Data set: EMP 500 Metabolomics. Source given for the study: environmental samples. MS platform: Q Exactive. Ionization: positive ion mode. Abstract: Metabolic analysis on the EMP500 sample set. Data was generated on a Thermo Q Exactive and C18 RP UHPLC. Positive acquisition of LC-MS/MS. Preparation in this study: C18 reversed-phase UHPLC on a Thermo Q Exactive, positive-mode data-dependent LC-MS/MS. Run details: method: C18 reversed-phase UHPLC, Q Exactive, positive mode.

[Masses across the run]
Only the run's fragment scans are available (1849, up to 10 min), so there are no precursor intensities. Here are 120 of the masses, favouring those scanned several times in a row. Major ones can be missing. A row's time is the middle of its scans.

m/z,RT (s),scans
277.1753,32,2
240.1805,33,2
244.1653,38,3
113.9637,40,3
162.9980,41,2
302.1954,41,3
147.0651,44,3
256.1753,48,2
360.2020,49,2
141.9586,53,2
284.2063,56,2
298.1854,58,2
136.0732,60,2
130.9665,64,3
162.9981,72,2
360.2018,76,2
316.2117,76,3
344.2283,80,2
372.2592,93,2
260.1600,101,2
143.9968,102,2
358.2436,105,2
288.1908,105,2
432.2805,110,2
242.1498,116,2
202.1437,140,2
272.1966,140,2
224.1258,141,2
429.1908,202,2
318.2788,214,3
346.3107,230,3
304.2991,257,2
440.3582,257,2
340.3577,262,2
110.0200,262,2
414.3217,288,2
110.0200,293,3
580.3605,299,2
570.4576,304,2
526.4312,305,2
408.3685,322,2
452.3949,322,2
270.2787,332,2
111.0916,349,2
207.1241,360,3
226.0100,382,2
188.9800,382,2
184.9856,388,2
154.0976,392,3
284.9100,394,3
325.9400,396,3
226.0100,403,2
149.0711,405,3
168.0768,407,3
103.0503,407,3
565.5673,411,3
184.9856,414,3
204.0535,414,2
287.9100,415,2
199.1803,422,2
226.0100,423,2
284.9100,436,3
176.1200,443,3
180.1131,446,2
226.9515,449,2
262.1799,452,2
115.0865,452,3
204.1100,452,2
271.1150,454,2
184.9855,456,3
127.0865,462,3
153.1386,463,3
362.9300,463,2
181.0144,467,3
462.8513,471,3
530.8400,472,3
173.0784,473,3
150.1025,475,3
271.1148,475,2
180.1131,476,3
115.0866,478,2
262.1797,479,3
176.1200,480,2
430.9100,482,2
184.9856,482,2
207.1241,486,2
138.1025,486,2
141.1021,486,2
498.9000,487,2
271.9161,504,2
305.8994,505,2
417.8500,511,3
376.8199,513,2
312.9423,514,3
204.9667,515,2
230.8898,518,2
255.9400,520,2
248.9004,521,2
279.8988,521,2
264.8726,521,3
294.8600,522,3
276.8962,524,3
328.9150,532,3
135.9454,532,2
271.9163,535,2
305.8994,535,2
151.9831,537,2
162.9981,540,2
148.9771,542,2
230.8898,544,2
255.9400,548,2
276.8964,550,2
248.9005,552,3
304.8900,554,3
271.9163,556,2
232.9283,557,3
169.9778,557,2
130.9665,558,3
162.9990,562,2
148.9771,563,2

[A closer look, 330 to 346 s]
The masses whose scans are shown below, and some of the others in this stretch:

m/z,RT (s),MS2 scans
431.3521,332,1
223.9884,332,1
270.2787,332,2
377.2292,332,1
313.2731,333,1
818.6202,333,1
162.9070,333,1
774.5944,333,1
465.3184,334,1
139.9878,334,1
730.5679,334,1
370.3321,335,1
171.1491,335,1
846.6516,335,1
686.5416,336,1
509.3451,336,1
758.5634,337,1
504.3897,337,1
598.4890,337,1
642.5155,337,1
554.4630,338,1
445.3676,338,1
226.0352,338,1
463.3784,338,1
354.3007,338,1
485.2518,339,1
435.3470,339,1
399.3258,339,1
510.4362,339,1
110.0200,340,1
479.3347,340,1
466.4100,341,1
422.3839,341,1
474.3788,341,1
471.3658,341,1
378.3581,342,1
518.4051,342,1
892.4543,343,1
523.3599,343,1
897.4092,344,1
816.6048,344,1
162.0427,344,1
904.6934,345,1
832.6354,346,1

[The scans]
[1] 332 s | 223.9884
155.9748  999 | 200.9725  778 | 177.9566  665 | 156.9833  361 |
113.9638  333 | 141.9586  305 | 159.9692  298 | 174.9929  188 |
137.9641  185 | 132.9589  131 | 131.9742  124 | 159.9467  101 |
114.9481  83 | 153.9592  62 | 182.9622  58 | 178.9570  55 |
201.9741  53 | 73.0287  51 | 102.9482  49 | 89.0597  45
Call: Reads as inorganic or metal-containing ion.

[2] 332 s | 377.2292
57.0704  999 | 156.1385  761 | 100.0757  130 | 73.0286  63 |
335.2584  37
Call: Tentative composition C20H34NaO5+. This ion alone may not settle the call.
Annotated peaks:
- 57.0704 C4H9+
- 73.0286 C3H5O2+

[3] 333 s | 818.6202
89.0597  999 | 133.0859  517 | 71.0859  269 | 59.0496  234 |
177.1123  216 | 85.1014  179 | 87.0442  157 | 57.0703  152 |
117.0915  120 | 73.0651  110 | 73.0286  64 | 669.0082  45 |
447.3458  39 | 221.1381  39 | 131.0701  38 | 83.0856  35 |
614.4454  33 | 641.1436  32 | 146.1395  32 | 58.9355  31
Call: Tentatively CCCCCCCCCCCCCCCOCCOCCOCCOCCOCCOCCOCCOCCOCCOCCOCCOCCOCCO or a related isomer (C41H84O14, [M+NH4]+).
Annotated peaks:
- 57.0703 C4H9+
- 59.0496 C3H7O+
- 71.0859 C5H11+
- 73.0286 C3H5O2+
- 73.0651 C4H9O+
- 85.1014 C6H13+
- 87.0442 C4H7O2+
- 89.0597 C4H9O2+
- 117.0915 C6H13O2+
- 133.0859 C6H13O3+
- 177.1123 C8H17O4+

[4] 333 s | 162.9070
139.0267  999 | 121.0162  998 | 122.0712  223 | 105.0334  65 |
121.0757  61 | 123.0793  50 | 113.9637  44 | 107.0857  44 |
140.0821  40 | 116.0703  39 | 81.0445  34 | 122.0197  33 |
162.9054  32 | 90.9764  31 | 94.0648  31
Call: Formula: undetermined. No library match.

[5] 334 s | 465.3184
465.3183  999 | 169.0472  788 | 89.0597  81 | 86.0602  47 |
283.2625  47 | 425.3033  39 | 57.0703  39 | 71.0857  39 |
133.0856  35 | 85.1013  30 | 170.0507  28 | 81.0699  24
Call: Tentative composition C25H46NaO6+.
Annotated peaks:
- 57.0703 C4H9+
- 71.0857 C5H11+
- 169.0472 C6H10NaO4+
- 283.2625 C18H35O2+
- 465.3183 C25H46NaO6+ (precursor)

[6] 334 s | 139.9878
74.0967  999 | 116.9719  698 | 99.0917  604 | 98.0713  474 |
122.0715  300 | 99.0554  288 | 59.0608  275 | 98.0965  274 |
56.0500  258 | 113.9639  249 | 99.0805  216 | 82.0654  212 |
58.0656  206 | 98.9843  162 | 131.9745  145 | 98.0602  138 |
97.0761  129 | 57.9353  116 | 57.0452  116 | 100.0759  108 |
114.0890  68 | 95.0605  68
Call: Reads as inorganic or metal-containing ion. This scan alone may not settle the call.

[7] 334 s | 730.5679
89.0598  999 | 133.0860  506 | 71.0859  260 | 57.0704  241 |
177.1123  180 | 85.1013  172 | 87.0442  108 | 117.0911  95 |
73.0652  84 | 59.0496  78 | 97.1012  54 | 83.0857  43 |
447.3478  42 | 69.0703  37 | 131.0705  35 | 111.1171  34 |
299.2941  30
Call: Tentatively CCCCCCCCCCCCCCCOCCOCCOCCOCCOCCOCCOCCOCCOCCOCCOCCO or a related isomer (C37H76O12, [M+NH4]+).
Annotated peaks:
- 57.0704 C4H9+
- 59.0496 C3H7O+
- 71.0859 C5H11+
- 73.0652 C4H9O+
- 83.0857 C6H11+
- 85.1013 C6H13+
- 87.0442 C4H7O2+
- 89.0598 C4H9O2+
- 97.1012 C7H13+
- 117.0911 C6H13O2+
- 133.0860 C6H13O3+
- 177.1123 C8H17O4+

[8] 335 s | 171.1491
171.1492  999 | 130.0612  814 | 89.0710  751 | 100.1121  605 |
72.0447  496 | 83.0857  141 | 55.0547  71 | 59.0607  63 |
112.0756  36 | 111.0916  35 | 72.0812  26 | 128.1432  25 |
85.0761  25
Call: C9H19N2O+; most likely C9H18N2O as [M+H]+. No structure assigned.
Annotated peaks:
- 55.0547 C4H7+
- 59.0607 C2H7N2+
- 72.0447 C3H6NO+
- 83.0857 C6H11+
- 89.0710 C3H9N2O+
- 100.1121 C6H14N+
- 111.0916 C6H11N2+
- 112.0756 C6H10NO+
- 171.1492 C9H19N2O+ (precursor)

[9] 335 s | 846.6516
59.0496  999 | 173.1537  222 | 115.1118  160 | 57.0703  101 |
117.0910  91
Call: Small ions: 173.1537 C10H21O2+, 117.0910 C6H13O2+, 115.1118 C7H15O+, 59.0496 C3H7O+, 57.0703 C4H9+. Formula: undetermined. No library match.

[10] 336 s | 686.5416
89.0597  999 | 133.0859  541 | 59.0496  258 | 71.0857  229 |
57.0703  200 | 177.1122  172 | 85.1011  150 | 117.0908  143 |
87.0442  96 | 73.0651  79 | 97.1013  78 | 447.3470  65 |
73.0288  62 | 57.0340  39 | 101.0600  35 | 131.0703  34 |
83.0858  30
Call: Tentatively CCCCCCCCCCCCCCCOCCOCCOCCOCCOCCOCCOCCOCCOCCOCCO or a related isomer (C35H72O11, [M+NH4]+).
Annotated peaks:
- 57.0703 C4H9+
- 59.0496 C3H7O+
- 71.0857 C5H11+
- 73.0288 C3H5O2+
- 73.0651 C4H9O+
- 85.1011 C6H13+
- 87.0442 C4H7O2+
- 89.0597 C4H9O2+
- 97.1013 C7H13+
- 117.0908 C6H13O2+
- 133.0859 C6H13O3+
- 177.1122 C8H17O4+
Possible structures for C35H72O11 [M+NH4]+ (probability):
- CCCCCCCCCCCCCCCOCCOCCOCCOCCOCCOCCOCCOCCOCCOCCO: 40%
- something else: 60%

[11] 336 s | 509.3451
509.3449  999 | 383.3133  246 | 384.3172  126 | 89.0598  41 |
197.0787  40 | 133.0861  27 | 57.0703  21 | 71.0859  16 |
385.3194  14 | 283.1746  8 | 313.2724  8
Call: Tentative composition C27H50NaO7+.
Annotated peaks:
- 57.0703 C4H9+
- 71.0859 C5H11+
- 197.0787 C8H14NaO4+
- 383.3133 C21H44NaO4+
- 509.3449 C27H50NaO7+ (precursor)

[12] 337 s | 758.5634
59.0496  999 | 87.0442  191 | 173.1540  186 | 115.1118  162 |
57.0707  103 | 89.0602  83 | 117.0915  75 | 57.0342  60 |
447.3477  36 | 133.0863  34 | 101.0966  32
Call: Tentative composition C38H80NO13+. The call may need more than this one scan.
Annotated peaks:
- 57.0342 C3H5O+
- 57.0707 C4H9+
- 59.0496 C3H7O+
- 87.0442 C4H7O2+
- 89.0602 C4H9O2+
- 115.1118 C7H15O+
- 117.0915 C6H13O2+
- 173.1540 C10H21O2+
Possible structures for C38H76O13 [M+NH4]+ (probability):
- CCCCCCCCCCCCCCCC(=O)OCCOCCOCCOCCOCCOCCOCCOCCOCCOCCOCCO: 17%
- something else: 83%

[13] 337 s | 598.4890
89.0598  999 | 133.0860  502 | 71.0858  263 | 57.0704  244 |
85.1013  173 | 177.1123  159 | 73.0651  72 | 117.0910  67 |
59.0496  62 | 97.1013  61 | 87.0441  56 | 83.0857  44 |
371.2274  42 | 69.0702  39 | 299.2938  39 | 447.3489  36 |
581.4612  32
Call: Tentatively CCCCCCCCCCCCCCCOCCOCCOCCOCCOCCOCCOCCOCCO or a related isomer (C31H64O9, [M+NH4]+).
Annotated peaks:
- 57.0704 C4H9+
- 59.0496 C3H7O+
- 71.0858 C5H11+
- 73.0651 C4H9O+
- 83.0857 C6H11+
- 85.1013 C6H13+
- 87.0441 C4H7O2+
- 97.1013 C7H13+
- 117.0910 C6H13O2+
- 371.2274 C16H35O9+

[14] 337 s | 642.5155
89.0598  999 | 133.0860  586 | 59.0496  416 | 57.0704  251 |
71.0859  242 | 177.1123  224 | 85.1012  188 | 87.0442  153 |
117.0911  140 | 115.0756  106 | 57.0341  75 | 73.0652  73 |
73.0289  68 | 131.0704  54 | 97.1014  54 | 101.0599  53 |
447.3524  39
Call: Tentatively CCCCCCCCCCCCCCCOCCOCCOCCOCCOCCOCCOCCOCCOCCO or a related isomer (C33H68O10, [M+NH4]+).
Annotated peaks:
- 57.0341 C3H5O+
- 57.0704 C4H9+
- 59.0496 C3H7O+
- 71.0859 C5H11+
- 73.0289 C3H5O2+
- 73.0652 C4H9O+
- 85.1012 C6H13+
- 87.0442 C4H7O2+
- 89.0598 C4H9O2+
- 97.1014 C7H13+
- 101.0599 C5H9O2+
- 115.0756 C6H11O2+
- 117.0911 C6H13O2+
- 131.0704 C6H11O3+
- 133.0860 C6H13O3+
- 177.1123 C8H17O4+

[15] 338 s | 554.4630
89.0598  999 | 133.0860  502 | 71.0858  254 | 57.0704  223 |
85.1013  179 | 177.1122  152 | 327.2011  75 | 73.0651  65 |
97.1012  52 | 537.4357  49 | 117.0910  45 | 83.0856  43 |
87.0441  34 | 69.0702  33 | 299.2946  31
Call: Tentatively CCCCCCCCCCCCCCCOCCOCCOCCOCCOCCOCCOCCO or a related isomer (C29H60O8, [M+NH4]+).
Annotated peaks:
- 57.0704 C4H9+
- 71.0858 C5H11+
- 73.0651 C4H9O+
- 83.0856 C6H11+
- 85.1013 C6H13+
- 97.1012 C7H13+
- 117.0910 C6H13O2+
- 327.2011 C14H31O8+
- 537.4357 C29H61O8+

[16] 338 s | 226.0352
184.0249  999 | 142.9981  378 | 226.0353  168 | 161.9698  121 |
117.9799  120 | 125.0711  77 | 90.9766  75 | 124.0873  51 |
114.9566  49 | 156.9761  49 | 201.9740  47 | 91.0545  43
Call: Reads as inorganic or metal-containing ion. This scan alone may not settle the call.

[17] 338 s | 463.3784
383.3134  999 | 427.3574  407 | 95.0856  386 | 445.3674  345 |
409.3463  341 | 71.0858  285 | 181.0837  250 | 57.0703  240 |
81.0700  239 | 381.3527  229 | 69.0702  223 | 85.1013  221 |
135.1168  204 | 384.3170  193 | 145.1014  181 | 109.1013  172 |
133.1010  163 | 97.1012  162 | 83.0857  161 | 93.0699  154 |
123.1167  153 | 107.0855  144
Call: Tentative composition C29H51O4+.
Annotated peaks:
- 57.0703 C4H9+
- 69.0702 C5H9+
- 71.0858 C5H11+
- 81.0700 C6H9+
- 83.0857 C6H11+
- 85.1013 C6H13+
- 93.0699 C7H9+
- 95.0856 C7H11+
- 97.1012 C7H13+
- 107.0855 C8H11+
- 109.1013 C8H13+
- 123.1167 C9H15+
- 133.1010 C10H13+
- 135.1168 C10H15+
- 145.1014 C11H13+
- 381.3527 C28H45+
- 409.3463 C29H45O+
- 427.3574 C29H47O2+
- 445.3674 C29H49O3+

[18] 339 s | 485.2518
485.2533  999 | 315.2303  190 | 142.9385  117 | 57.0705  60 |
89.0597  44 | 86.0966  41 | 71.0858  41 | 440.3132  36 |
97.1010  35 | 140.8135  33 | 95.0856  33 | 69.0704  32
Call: Small ions: 97.1010 C7H13+, 95.0856 C7H11+, 89.0597 C4H9O2+, 86.0966 C5H12N+, 71.0858 C5H11+, 69.0704 C5H9+, 57.0705 C4H9+. Possible markers: 89.0597 (polyethylene glycol unit), 86.0966 (leucine or isoleucine immonium). Formula: undetermined. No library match.

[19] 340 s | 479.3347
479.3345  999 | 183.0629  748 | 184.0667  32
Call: Ion formula C26H48NaO6+; adduct and structure open.
Annotated peaks:
- 183.0629 C7H12NaO4+
- 479.3345 C26H48NaO6+ (precursor)

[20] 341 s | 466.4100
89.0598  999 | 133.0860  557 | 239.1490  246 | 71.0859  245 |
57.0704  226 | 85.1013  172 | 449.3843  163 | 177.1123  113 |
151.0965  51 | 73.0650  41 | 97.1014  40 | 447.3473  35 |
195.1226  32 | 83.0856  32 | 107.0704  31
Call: Tentatively CCCCCCCCCCCCCCCOCCOCCOCCOCCOCCO or a related isomer (C25H52O6, [M+NH4]+). Likely class: Organooxygen compounds.
Annotated peaks:
- 57.0704 C4H9+
- 71.0859 C5H11+
- 73.0650 C4H9O+
- 85.1013 C6H13+
- 97.1014 C7H13+
- 151.0965 C6H15O4+
- 239.1490 C10H23O6+
- 449.3843 C25H53O6+
Possible structures for C25H52O6 [M+NH4]+ (probability):
- CCCCCCCCCCCCCCCOCCOCCOCCOCCOCCO: 38%
- something else: 62%

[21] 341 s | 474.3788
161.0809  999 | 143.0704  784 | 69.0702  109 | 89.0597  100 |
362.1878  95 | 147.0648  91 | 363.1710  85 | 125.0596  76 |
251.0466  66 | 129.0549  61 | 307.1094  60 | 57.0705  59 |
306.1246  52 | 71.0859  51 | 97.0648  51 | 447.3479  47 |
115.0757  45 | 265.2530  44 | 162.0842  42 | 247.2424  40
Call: Tentative composition C26H52NO6+.
Annotated peaks:
- 57.0705 C4H9+
- 69.0702 C5H9+
- 71.0859 C5H11+
- 97.0648 C6H9O+
- 115.0757 C6H11O2+
- 125.0596 C7H9O2+
- 129.0549 C6H9O3+
- 143.0704 C7H11O3+
- 147.0648 C6H11O4+
- 161.0809 C7H13O4+
- 247.2424 C18H31+
- 265.2530 C18H33O+

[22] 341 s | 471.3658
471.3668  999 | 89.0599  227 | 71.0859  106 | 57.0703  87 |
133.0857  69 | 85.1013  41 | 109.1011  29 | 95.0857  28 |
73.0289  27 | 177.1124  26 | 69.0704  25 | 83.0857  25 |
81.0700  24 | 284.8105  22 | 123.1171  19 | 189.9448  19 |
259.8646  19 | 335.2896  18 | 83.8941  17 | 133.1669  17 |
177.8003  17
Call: Appears at about the same time as scan 20, and together they fit one molecule, C25H52O6, as [M+NH4]+ there and [M+Na]+ here. From this scan alone: Small ions: 123.1171 C9H15+, 109.1011 C8H13+, 95.0857 C7H11+, 89.0599 C4H9O2+, 85.1013 C6H13+, 83.0857 C6H11+, 81.0700 C6H9+, 73.0289 C3H5O2+, 71.0859 C5H11+, 69.0704 C5H9+, 57.0703 C4H9+. Possible markers: 89.0599 (polyethylene glycol unit). Ranked ion formulas (unconfirmed): C27H51O6+ 0.29. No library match.

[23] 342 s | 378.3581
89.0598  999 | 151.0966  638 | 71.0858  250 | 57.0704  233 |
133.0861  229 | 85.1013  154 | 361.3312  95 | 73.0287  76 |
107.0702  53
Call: C21H48NO4+; most likely C21H44O4 as [M+NH4]+. No structure assigned. Likely class: Organooxygen compounds.
Annotated peaks:
- 57.0704 C4H9+
- 71.0858 C5H11+
- 73.0287 C3H5O2+
- 85.1013 C6H13+
- 107.0702 C4H11O3+
- 151.0966 C6H15O4+
- 361.3312 C21H45O4+
Possible structures for C21H44O4 [M+NH4]+ (probability):
- 2-[2-(2-pentadecoxyethoxy)ethoxy]ethanol, CCCCCCCCCCCCCCCOCCOCCOCCO: 57%
- something else: 43%

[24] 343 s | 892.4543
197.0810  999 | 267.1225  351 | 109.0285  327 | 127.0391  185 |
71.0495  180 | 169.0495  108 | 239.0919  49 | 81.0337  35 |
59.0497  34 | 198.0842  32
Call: C42H70NO19+; most likely C42H66O19 as [M+NH4]+. No structure assigned. Likely class: Organooxygen compounds.
Annotated peaks:
- 71.0495 C4H7O+
- 109.0285 C6H5O2+
- 127.0391 C6H7O3+
- 169.0495 C8H9O4+
- 197.0810 C10H13O4+
- 239.0919 C12H15O5+
- 267.1225 C14H19O5+
Possible structures for C42H66O19 [M+NH4]+ (probability):
- CC(=O)OC1C(OC(=O)C(C)C)C(COC(=O)C(C)C)OC1(COC(=O)C(C)C)OC1OC(COC(=O)C(C)C)C(OC(=O)C(C)C)C(OC(=O)C(C)C)C1OC(=O)C(C)C: 19%
- CC(=O)OCC1OC(OC2OC(COC(=O)C(C)C)C(OC(=O)C(C)C)C(OC(=O)C(C)C)C2OC(=O)C(C)C)C(OC(=O)C(C)C)C(OC(=O)C(C)C)C1OC(=O)C(C)C: 5%
- CC(=O)OC1C(COC(=O)C(C)C)OC(OC2OC(COC(=O)C(C)C)C(OC(=O)C(C)C)C(OC(=O)C(C)C)C2OC(=O)C(C)C)C(OC(=O)C(C)C)C1OC(=O)C(C)C: 4%
- something else: 72%

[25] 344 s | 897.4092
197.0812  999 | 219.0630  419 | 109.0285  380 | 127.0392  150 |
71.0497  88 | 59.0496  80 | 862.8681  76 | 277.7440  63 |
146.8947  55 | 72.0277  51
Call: Appears at about the same time as scan 24, and together they fit one molecule, C42H66O19, as [M+NH4]+ there and [M+Na]+ here. That would make the ion C42H66NaO19+.
Annotated peaks:
- 59.0496 C3H7O+
- 71.0497 C4H7O+
- 109.0285 C6H5O2+
- 127.0392 C6H7O3+
- 197.0812 C10H13O4+
- 219.0630 C10H12NaO4+

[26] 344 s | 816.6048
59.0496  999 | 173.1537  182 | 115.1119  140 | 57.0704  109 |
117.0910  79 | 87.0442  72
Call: Small ions: 173.1537 C10H21O2+, 117.0910 C6H13O2+, 115.1119 C7H15O+, 87.0442 C4H7O2+, 59.0496 C3H7O+, 57.0704 C4H9+. Formula: undetermined. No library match.

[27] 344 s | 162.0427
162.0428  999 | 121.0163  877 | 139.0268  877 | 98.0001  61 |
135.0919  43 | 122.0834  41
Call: Likely calcium adduct ion: CaC2H10N4O2+.

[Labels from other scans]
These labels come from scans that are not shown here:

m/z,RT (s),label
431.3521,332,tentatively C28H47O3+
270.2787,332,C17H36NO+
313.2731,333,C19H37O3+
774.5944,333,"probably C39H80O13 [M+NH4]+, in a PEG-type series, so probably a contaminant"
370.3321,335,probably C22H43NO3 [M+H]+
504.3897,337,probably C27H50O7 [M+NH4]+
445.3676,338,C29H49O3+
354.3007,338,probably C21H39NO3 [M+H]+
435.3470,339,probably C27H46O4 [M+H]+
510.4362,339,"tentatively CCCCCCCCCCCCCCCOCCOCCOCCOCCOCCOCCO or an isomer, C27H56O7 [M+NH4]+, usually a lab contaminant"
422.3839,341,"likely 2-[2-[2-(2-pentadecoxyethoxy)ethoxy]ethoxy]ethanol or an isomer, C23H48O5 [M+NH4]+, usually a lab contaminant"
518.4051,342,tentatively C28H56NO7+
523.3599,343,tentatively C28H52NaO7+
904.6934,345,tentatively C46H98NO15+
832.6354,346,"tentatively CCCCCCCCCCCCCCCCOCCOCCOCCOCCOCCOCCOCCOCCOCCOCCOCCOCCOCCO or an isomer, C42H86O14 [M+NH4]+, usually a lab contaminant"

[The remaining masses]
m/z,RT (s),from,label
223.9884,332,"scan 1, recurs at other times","probably an inorganic or metal-containing ion (perhaps background, or a peak's tail)"
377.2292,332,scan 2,tentatively C20H34NaO5+
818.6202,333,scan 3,"tentatively CCCCCCCCCCCCCCCOCCOCCOCCOCCOCCOCCOCCOCCOCCOCCOCCOCCOCCO or an isomer, C41H84O14 [M+NH4]+, usually a lab contaminant"
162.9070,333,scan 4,unknown
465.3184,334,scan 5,tentatively C25H46NaO6+
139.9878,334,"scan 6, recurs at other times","probably an inorganic or metal-containing ion (perhaps background, or a peak's tail)"
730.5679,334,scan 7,"tentatively CCCCCCCCCCCCCCCOCCOCCOCCOCCOCCOCCOCCOCCOCCOCCOCCO or an isomer, C37H76O12 [M+NH4]+, usually a lab contaminant"
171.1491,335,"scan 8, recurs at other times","probably C9H18N2O [M+H]+ (perhaps background, or a peak's tail)"
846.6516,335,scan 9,unknown
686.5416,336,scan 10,"tentatively CCCCCCCCCCCCCCCOCCOCCOCCOCCOCCOCCOCCOCCOCCOCCO or an isomer, C35H72O11 [M+NH4]+, usually a lab contaminant"
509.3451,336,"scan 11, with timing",probably [M+Na]+ of the molecule that gives 504.3897 (C27H50O7)
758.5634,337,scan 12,tentatively C38H80NO13+
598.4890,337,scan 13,"tentatively CCCCCCCCCCCCCCCOCCOCCOCCOCCOCCOCCOCCOCCO or an isomer, C31H64O9 [M+NH4]+, usually a lab contaminant"
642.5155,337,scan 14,"tentatively CCCCCCCCCCCCCCCOCCOCCOCCOCCOCCOCCOCCOCCOCCO or an isomer, C33H68O10 [M+NH4]+, usually a lab contaminant"
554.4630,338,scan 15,"tentatively CCCCCCCCCCCCCCCOCCOCCOCCOCCOCCOCCOCCO or an isomer, C29H60O8 [M+NH4]+, usually a lab contaminant"
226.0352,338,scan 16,probably an inorganic or metal-containing ion
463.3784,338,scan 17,tentatively C29H51O4+
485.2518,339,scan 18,unknown
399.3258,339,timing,probably [M+H-2H2O]+ of the molecule that gives 435.3470 (C27H46O4)
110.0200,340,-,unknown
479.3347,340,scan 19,C26H48NaO6+
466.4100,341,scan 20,"tentatively CCCCCCCCCCCCCCCOCCOCCOCCOCCOCCO or an isomer, C25H52O6 [M+NH4]+, usually a lab contaminant"
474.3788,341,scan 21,tentatively C26H52NO6+
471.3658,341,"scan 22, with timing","probably [M+Na]+ of the molecule that gives 466.4100 (tentatively CCCCCCCCCCCCCCCOCCOCCOCCOCCOCCO or an isomer), usually a lab contaminant"
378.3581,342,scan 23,"probably C21H44O4 [M+NH4]+, in a PEG-type series, so probably a contaminant"
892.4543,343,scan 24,probably C42H66O19 [M+NH4]+
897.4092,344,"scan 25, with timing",probably [M+Na]+ of the molecule that gives 892.4543 (C42H66O19)
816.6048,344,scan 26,unknown
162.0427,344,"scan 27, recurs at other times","probably a calcium adduct ion (perhaps background, or a peak's tail)"

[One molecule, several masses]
- At 337 s, 2 masses probably come from one molecule, C27H50O7: 504.3897 [M+NH4]+ and 509.3451 [M+Na]+.
- At 339 s, 2 masses probably come from one molecule, C27H46O4: 435.3470 [M+H]+ and 399.3258 [M+H-2H2O]+.
- At 341 s, 2 masses probably come from one molecule, tentatively CCCCCCCCCCCCCCCOCCOCCOCCOCCOCCO or an isomer (C25H52O6), usually a lab contaminant: 466.4100 [M+NH4]+ and 471.3658 [M+Na]+.
- At 343 s, 2 masses probably come from one molecule, C42H66O19: 892.4543 [M+NH4]+ and 897.4092 [M+Na]+.